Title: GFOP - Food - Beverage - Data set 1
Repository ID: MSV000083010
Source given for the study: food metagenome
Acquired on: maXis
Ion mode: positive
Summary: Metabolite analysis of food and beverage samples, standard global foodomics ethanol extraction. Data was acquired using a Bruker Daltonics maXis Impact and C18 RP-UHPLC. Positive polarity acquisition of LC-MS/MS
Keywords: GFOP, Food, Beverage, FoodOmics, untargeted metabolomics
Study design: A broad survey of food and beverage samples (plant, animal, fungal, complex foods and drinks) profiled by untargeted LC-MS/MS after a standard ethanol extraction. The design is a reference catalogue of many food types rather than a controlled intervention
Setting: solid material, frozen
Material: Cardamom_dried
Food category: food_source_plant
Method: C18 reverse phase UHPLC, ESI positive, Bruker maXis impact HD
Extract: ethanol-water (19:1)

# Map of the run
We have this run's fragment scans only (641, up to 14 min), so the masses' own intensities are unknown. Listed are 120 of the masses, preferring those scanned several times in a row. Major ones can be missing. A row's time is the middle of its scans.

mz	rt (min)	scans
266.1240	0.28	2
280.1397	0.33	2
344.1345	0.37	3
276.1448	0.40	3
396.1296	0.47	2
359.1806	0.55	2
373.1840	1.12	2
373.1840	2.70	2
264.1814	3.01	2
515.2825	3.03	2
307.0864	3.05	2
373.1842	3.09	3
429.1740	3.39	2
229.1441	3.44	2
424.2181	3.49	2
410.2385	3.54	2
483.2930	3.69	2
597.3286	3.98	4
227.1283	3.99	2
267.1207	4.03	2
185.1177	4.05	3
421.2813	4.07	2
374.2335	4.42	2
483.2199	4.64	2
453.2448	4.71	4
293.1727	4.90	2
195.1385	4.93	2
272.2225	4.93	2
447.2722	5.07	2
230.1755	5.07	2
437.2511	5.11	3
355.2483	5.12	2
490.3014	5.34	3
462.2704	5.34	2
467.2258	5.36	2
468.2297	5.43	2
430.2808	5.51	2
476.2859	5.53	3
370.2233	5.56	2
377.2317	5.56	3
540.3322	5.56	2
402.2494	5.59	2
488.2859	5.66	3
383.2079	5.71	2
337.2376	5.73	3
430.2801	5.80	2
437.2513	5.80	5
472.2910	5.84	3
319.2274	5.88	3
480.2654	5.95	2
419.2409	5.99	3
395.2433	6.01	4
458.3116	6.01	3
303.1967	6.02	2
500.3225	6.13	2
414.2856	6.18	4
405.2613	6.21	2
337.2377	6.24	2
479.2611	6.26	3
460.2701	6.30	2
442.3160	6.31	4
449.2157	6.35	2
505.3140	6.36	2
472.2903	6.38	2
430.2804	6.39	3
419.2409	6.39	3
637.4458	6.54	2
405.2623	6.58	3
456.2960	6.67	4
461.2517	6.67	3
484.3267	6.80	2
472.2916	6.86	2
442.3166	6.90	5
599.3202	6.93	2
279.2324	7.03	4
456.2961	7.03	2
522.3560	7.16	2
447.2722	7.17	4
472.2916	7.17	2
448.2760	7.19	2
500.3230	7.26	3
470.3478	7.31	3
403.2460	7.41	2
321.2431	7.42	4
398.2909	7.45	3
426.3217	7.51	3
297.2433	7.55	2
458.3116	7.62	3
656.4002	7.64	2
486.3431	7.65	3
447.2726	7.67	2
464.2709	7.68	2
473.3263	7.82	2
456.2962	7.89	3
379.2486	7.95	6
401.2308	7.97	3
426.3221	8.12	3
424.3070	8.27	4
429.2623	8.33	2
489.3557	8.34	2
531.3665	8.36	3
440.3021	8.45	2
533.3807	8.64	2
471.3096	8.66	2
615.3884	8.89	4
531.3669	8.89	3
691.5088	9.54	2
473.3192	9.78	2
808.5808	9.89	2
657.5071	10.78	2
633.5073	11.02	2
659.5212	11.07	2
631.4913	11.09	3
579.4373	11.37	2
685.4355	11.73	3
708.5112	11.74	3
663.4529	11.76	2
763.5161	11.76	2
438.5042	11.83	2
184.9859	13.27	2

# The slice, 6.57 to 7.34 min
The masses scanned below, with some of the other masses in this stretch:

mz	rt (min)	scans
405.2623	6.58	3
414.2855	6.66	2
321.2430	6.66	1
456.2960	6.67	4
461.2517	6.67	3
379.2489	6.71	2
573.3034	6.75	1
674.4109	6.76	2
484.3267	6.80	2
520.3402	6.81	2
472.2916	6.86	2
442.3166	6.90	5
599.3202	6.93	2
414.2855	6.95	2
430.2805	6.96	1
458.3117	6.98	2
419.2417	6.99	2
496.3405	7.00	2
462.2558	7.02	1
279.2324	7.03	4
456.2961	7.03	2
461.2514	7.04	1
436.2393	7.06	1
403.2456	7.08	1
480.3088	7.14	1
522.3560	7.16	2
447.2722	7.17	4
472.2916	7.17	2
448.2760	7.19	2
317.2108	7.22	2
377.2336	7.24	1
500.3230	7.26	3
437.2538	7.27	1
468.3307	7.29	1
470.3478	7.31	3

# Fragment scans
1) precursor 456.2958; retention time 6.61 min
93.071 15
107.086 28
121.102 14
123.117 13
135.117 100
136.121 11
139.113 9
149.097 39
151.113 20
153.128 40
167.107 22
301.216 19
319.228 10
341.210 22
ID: Likely formula C24H38O7 ([M+NH4]+, ion C24H42NO7+).
Fragment ions:
93.071 C7H9+
107.086 C8H11+
139.113 C9H15O+
149.097 C10H13O+
167.107 C10H15O2+
319.228 C20H31O3+

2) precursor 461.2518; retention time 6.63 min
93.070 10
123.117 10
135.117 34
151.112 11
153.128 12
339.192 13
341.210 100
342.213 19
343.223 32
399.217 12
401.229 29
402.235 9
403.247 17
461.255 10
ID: Appears at about the same time as scan 1, and the two masses fit one molecule, C24H38O7, as [M+NH4]+ there and [M+Na]+ here. That would make the ion C24H38NaO7+.
Fragment ions:
93.070 C7H9+
341.210 C20H30NaO3+
401.229 C22H34NaO5+ loss of C2H4O2
461.255 precursor

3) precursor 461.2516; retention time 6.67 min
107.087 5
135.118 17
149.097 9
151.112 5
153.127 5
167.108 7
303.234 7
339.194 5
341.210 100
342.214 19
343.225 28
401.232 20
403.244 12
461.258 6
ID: Elutes with scan 1, and together they fit one molecule, C24H38O7, as [M+NH4]+ there and [M+Na]+ here. The ion is then C24H38NaO7+.
Fragment ions:
107.087 C8H11+
149.097 C10H13O+
167.108 C10H15O2+
303.234 C20H31O2+
339.194 C20H28NaO3+
341.210 C20H30NaO3+
343.225 C20H32NaO3+
401.232 C22H34NaO5+ loss of C2H4O2
461.258 precursor

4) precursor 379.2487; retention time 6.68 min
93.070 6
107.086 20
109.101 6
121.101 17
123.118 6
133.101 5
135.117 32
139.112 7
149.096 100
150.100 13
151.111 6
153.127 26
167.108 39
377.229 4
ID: The ion is C22H35O5+.
Fragment ions:
93.070 C7H9+
107.086 C8H11+
109.101 C8H13+
139.112 C9H15O+
149.096 C10H13O+
167.108 C10H15O2+

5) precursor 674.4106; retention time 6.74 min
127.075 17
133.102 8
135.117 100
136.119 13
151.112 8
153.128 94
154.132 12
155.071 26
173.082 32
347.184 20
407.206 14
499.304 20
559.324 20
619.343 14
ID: Tentative composition C34H60NO12+.
Fragment ions:
127.075 C7H11O2+
155.071 C8H11O3+
173.082 C8H13O4+

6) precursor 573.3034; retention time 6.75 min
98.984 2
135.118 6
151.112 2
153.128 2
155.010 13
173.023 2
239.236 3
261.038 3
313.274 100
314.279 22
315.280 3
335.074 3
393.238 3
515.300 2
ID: Likely the lipid LPI 16:0 (C25H49O12P, [M+H]+).
Fragment ions:
155.010 C3H8O5P+
313.274 C19H37O3+

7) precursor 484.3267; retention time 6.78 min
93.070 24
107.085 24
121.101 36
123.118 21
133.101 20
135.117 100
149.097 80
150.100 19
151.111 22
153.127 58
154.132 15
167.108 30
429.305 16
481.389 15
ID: Tentative composition C26H46NO7+.
Fragment ions:
93.070 C7H9+
107.085 C8H11+
149.097 C10H13O+
167.108 C10H15O2+

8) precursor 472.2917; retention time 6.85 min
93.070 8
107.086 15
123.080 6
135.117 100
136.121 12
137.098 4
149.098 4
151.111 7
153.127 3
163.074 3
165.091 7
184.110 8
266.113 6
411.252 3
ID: By mass alone: 107.086 C8H11+, 93.070 C7H9+.

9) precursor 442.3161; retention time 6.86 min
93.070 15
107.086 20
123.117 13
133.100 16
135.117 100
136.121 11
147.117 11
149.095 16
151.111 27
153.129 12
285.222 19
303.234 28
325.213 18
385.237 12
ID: By mass alone: 147.117 C11H15+, 107.086 C8H11+, 93.070 C7H9+.

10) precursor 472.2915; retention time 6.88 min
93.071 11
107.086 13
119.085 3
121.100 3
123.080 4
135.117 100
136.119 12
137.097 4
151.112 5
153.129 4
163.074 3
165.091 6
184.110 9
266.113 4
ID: Likely formula C24H38O8 ([M+NH4]+, ion C24H42NO8+).
Fragment ions:
93.071 C7H9+
107.086 C8H11+
165.091 C10H13O2+

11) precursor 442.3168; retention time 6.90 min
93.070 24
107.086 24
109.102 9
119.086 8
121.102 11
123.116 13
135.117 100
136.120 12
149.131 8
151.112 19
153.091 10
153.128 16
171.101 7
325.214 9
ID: Likely formula C24H40O6 ([M+NH4]+, ion C24H44NO6+).
Fragment ions:
93.070 C7H9+
107.086 C8H11+
109.102 C8H13+
119.086 C9H11+
153.091 C9H13O2+

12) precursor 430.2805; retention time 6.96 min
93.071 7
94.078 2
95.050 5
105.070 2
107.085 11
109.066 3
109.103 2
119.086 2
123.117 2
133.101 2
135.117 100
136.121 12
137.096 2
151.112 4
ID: Likely formula C22H36O7 ([M+NH4]+, ion C22H40NO7+).
Fragment ions:
93.071 C7H9+
95.050 C6H7O+
107.085 C8H11+

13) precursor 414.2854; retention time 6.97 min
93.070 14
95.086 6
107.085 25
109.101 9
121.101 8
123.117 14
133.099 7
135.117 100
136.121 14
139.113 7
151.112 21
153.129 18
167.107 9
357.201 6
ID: Likely formula C22H36O6 ([M+NH4]+, ion C22H40NO6+).
Fragment ions:
93.070 C7H9+
95.086 C7H11+
107.085 C8H11+
109.101 C8H13+
139.113 C9H15O+
167.107 C10H15O2+

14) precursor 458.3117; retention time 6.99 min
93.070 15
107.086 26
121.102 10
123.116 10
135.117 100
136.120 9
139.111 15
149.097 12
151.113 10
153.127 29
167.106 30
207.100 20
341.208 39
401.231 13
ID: Likely formula C24H40O7 ([M+NH4]+, ion C24H44NO7+).
Fragment ions:
93.070 C7H9+
107.086 C8H11+
139.111 C9H15O+
149.097 C10H13O+
167.106 C10H15O2+

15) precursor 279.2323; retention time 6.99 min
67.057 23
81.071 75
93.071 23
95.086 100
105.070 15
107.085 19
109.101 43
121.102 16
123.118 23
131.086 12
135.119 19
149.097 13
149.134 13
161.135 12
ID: Likely the lipid FA 18:3 (C18H30O2, [M+H]+).
Fragment ions:
81.071 C6H9+
93.071 C7H9+
95.086 C7H11+
105.070 C8H9+
109.101 C8H13+
131.086 C10H11+
149.097 C10H13O+
149.134 C11H17+

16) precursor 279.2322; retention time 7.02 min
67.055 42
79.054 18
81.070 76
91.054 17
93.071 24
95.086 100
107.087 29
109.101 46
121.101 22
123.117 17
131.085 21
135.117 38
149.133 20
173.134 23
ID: Likely the lipid FA 18:3 (C18H30O2, [M+H]+).
Fragment ions:
67.055 C5H7+
79.054 C6H7+
81.070 C6H9+
91.054 C7H7+
93.071 C7H9+
95.086 C7H11+
107.087 C8H11+
109.101 C8H13+
131.085 C10H11+
149.133 C11H17+

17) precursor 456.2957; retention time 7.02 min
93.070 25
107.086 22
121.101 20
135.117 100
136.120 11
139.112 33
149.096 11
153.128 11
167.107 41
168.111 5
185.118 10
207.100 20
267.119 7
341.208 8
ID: Likely formula C24H38O7 ([M+NH4]+, ion C24H42NO7+).
Fragment ions:
93.070 C7H9+
107.086 C8H11+
139.112 C9H15O+
149.096 C10H13O+
167.107 C10H15O2+
185.118 C10H17O3+

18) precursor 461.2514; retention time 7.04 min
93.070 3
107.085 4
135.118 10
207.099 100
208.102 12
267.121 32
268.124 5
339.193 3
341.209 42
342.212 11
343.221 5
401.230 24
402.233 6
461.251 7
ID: Elutes with scan 17, and the two masses fit one molecule, C24H38O7, as [M+NH4]+ there and [M+Na]+ here. That would make the ion C24H38NaO7+.
Fragment ions:
107.085 C8H11+
207.099 C10H16NaO3+
267.121 C12H20NaO5+
341.209 C20H30NaO3+
401.230 C22H34NaO5+ loss of C2H4O2
461.251 precursor

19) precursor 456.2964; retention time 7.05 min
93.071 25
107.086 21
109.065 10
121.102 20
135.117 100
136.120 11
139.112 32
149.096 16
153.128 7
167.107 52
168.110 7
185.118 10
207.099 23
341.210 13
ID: Likely formula C24H38O7 ([M+NH4]+, ion C24H42NO7+).
Fragment ions:
93.071 C7H9+
107.086 C8H11+
109.065 C7H9O+
139.112 C9H15O+
149.096 C10H13O+
167.107 C10H15O2+
185.118 C10H17O3+

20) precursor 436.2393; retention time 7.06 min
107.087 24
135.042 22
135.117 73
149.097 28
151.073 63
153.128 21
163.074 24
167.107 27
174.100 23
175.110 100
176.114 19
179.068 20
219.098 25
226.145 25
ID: By mass alone: 149.097 C10H13O+, 107.087 C8H11+.

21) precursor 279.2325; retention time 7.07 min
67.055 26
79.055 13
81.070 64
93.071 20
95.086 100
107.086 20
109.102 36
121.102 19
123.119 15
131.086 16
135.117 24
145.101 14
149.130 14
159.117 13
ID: The ion is C18H31O2+. Likely class: Fatty Acyls.
Fragment ions:
67.055 C5H7+
79.055 C6H7+
81.070 C6H9+
93.071 C7H9+
95.086 C7H11+
107.086 C8H11+
109.102 C8H13+
131.086 C10H11+
145.101 C11H13+

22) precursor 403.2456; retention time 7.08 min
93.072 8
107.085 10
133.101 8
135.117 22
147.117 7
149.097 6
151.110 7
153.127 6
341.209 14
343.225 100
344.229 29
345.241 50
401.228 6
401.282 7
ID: Likely formula C22H36O5 ([M+Na]+, ion C22H36NaO5+). Likely class: Prenol lipids.
Fragment ions:
107.085 C8H11+
147.117 C11H15+
149.097 C10H13O+
341.209 C20H30NaO3+ loss of C2H6O2
343.225 C20H32NaO3+ loss of C2H4O2
345.241 C20H34NaO3+ loss of C2H2O2

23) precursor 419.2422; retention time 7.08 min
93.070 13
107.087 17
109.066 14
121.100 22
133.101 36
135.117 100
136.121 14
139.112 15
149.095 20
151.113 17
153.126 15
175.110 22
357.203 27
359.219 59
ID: Appears at about the same time as scan 13, and together they fit one molecule, C22H36O6, as [M+NH4]+ there and [M+Na]+ here. The ion is then C22H36NaO6+.
Fragment ions:
93.070 C7H9+
139.112 C9H15O+
149.095 C8H14NaO+
175.110 C10H16NaO+
357.203 C20H30NaO4+ loss of C2H6O2

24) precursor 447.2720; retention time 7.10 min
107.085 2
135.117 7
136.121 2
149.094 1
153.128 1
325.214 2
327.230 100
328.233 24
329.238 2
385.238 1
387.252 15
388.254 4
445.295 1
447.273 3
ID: Likely formula C24H40O6 ([M+Na]+, ion C24H40NaO6+). Likely class: Prenol lipids.
Fragment ions:
327.230 C20H32NaO2+
387.252 C22H36NaO4+ loss of C2H4O2
447.273 precursor

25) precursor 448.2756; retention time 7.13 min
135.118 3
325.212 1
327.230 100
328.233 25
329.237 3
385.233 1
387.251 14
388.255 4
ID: Likely formula C24H40O6 ([M+Na]+, ion C24H40NaO6+). What was isolated is the M+1 isotope of that ion.

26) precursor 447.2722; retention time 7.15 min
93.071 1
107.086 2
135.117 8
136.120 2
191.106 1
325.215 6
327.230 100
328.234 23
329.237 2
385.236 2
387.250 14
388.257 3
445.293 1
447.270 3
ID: Likely formula C24H40O6 ([M+Na]+, ion C24H40NaO6+). Likely class: Prenol lipids.
Fragment ions:
325.215 C20H30NaO2+
327.230 C20H32NaO2+
387.250 C22H36NaO4+ loss of C2H4O2

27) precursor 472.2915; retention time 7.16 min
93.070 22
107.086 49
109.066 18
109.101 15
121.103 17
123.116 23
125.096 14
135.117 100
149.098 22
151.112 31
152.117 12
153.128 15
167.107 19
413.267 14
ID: Likely formula C24H38O8 ([M+NH4]+, ion C24H42NO8+).
Fragment ions:
93.070 C7H9+
107.086 C8H11+
109.066 C7H9O+
109.101 C8H13+
125.096 C8H13O+
167.107 C10H15O2+

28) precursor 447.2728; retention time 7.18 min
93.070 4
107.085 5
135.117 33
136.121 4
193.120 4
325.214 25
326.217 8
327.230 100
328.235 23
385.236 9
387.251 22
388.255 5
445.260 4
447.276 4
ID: Likely formula C24H40O6 ([M+Na]+, ion C24H40NaO6+).
Fragment ions:
93.070 C7H9+
107.085 C8H11+
325.214 C20H30NaO2+
327.230 C20H32NaO2+
385.236 C22H34NaO4+ loss of C2H6O2
387.251 C22H36NaO4+ loss of C2H4O2
447.276 precursor

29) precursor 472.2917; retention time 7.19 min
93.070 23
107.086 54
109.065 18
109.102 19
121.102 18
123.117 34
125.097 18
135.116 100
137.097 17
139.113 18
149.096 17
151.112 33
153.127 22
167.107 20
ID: Likely formula C24H38O8 ([M+NH4]+, ion C24H42NO8+).
Fragment ions:
93.070 C7H9+
107.086 C8H11+
109.065 C7H9O+
109.102 C8H13+
125.097 C8H13O+
137.097 C9H13O+
149.096 C10H13O+
167.107 C10H15O2+

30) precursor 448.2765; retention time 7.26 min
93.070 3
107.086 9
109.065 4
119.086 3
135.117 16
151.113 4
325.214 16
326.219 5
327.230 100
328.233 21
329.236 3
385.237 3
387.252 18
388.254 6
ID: Likely formula C24H40O6 ([M+Na]+, ion C24H40NaO6+). Likely class: Prenol lipids. What was isolated is the M+1 isotope of that ion.

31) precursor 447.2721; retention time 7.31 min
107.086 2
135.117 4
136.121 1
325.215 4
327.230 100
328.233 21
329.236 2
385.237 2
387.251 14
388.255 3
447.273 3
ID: Likely formula C24H40O6 ([M+Na]+, ion C24H40NaO6+). Likely class: Prenol lipids.
Fragment ions:
325.215 C20H30NaO2+
327.230 C20H32NaO2+
387.251 C22H36NaO4+ loss of C2H4O2
447.273 precursor

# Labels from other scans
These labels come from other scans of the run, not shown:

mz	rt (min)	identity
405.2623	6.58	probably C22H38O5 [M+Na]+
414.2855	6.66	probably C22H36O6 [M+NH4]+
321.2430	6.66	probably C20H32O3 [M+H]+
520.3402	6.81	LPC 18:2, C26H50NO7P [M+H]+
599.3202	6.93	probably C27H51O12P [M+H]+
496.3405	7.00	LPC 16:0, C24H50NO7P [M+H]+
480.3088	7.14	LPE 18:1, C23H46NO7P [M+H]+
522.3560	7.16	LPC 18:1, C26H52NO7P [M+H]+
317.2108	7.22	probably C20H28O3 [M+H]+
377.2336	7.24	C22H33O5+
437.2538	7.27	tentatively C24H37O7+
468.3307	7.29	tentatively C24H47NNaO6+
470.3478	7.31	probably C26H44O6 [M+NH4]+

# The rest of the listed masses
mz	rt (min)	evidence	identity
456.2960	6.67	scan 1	probably C24H38O7 [M+NH4]+
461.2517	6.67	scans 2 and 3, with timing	probably [M+Na]+ of the molecule that gives 456.2960 (C24H38O7)
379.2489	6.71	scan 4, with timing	probably [M+H-H2O]+ of the molecule that gives 414.2855 (C22H36O6)
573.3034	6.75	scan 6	likely LPI 16:0, C25H49O12P [M+H]+
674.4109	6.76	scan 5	tentatively C34H60NO12+
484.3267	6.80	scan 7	tentatively C26H46NO7+
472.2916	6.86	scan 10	probably C24H38O8 [M+NH4]+
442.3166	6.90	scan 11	probably C24H40O6 [M+NH4]+
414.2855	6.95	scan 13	probably C22H36O6 [M+NH4]+
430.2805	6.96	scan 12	probably C22H36O7 [M+NH4]+
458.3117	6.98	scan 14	probably C24H40O7 [M+NH4]+
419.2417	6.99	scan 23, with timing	probably [M+Na]+ of the molecule that gives 414.2855 (C22H36O6)
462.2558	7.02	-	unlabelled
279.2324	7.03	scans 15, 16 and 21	likely FA 18:3, C18H30O2 [M+H]+
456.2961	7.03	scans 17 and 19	probably C24H38O7 [M+NH4]+
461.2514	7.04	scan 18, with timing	probably [M+Na]+ of the molecule that gives 456.2961 (C24H38O7)
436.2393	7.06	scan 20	unlabelled
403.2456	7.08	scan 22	probably C22H36O5 [M+Na]+
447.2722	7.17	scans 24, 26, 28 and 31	probably C24H40O6 [M+Na]+
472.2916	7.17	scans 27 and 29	probably C24H38O8 [M+NH4]+
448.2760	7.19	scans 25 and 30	perhaps an isotope peak of C24H40NaO6+
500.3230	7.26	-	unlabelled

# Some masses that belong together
- At 6.66 min, 2 masses probably come from one molecule, C22H36O6: 414.2855 [M+NH4]+ and 379.2489 [M+H-H2O]+.
- At 6.67 min, 2 masses probably come from one molecule, C24H38O7: 456.2960 [M+NH4]+ and 461.2517 [M+Na]+.
- At 6.95 min, 2 masses probably come from one molecule, C22H36O6: 414.2855 [M+NH4]+ and 419.2417 [M+Na]+.
- At 7.03 min, 2 masses probably come from one molecule, C24H38O7: 456.2961 [M+NH4]+ and 461.2514 [M+Na]+.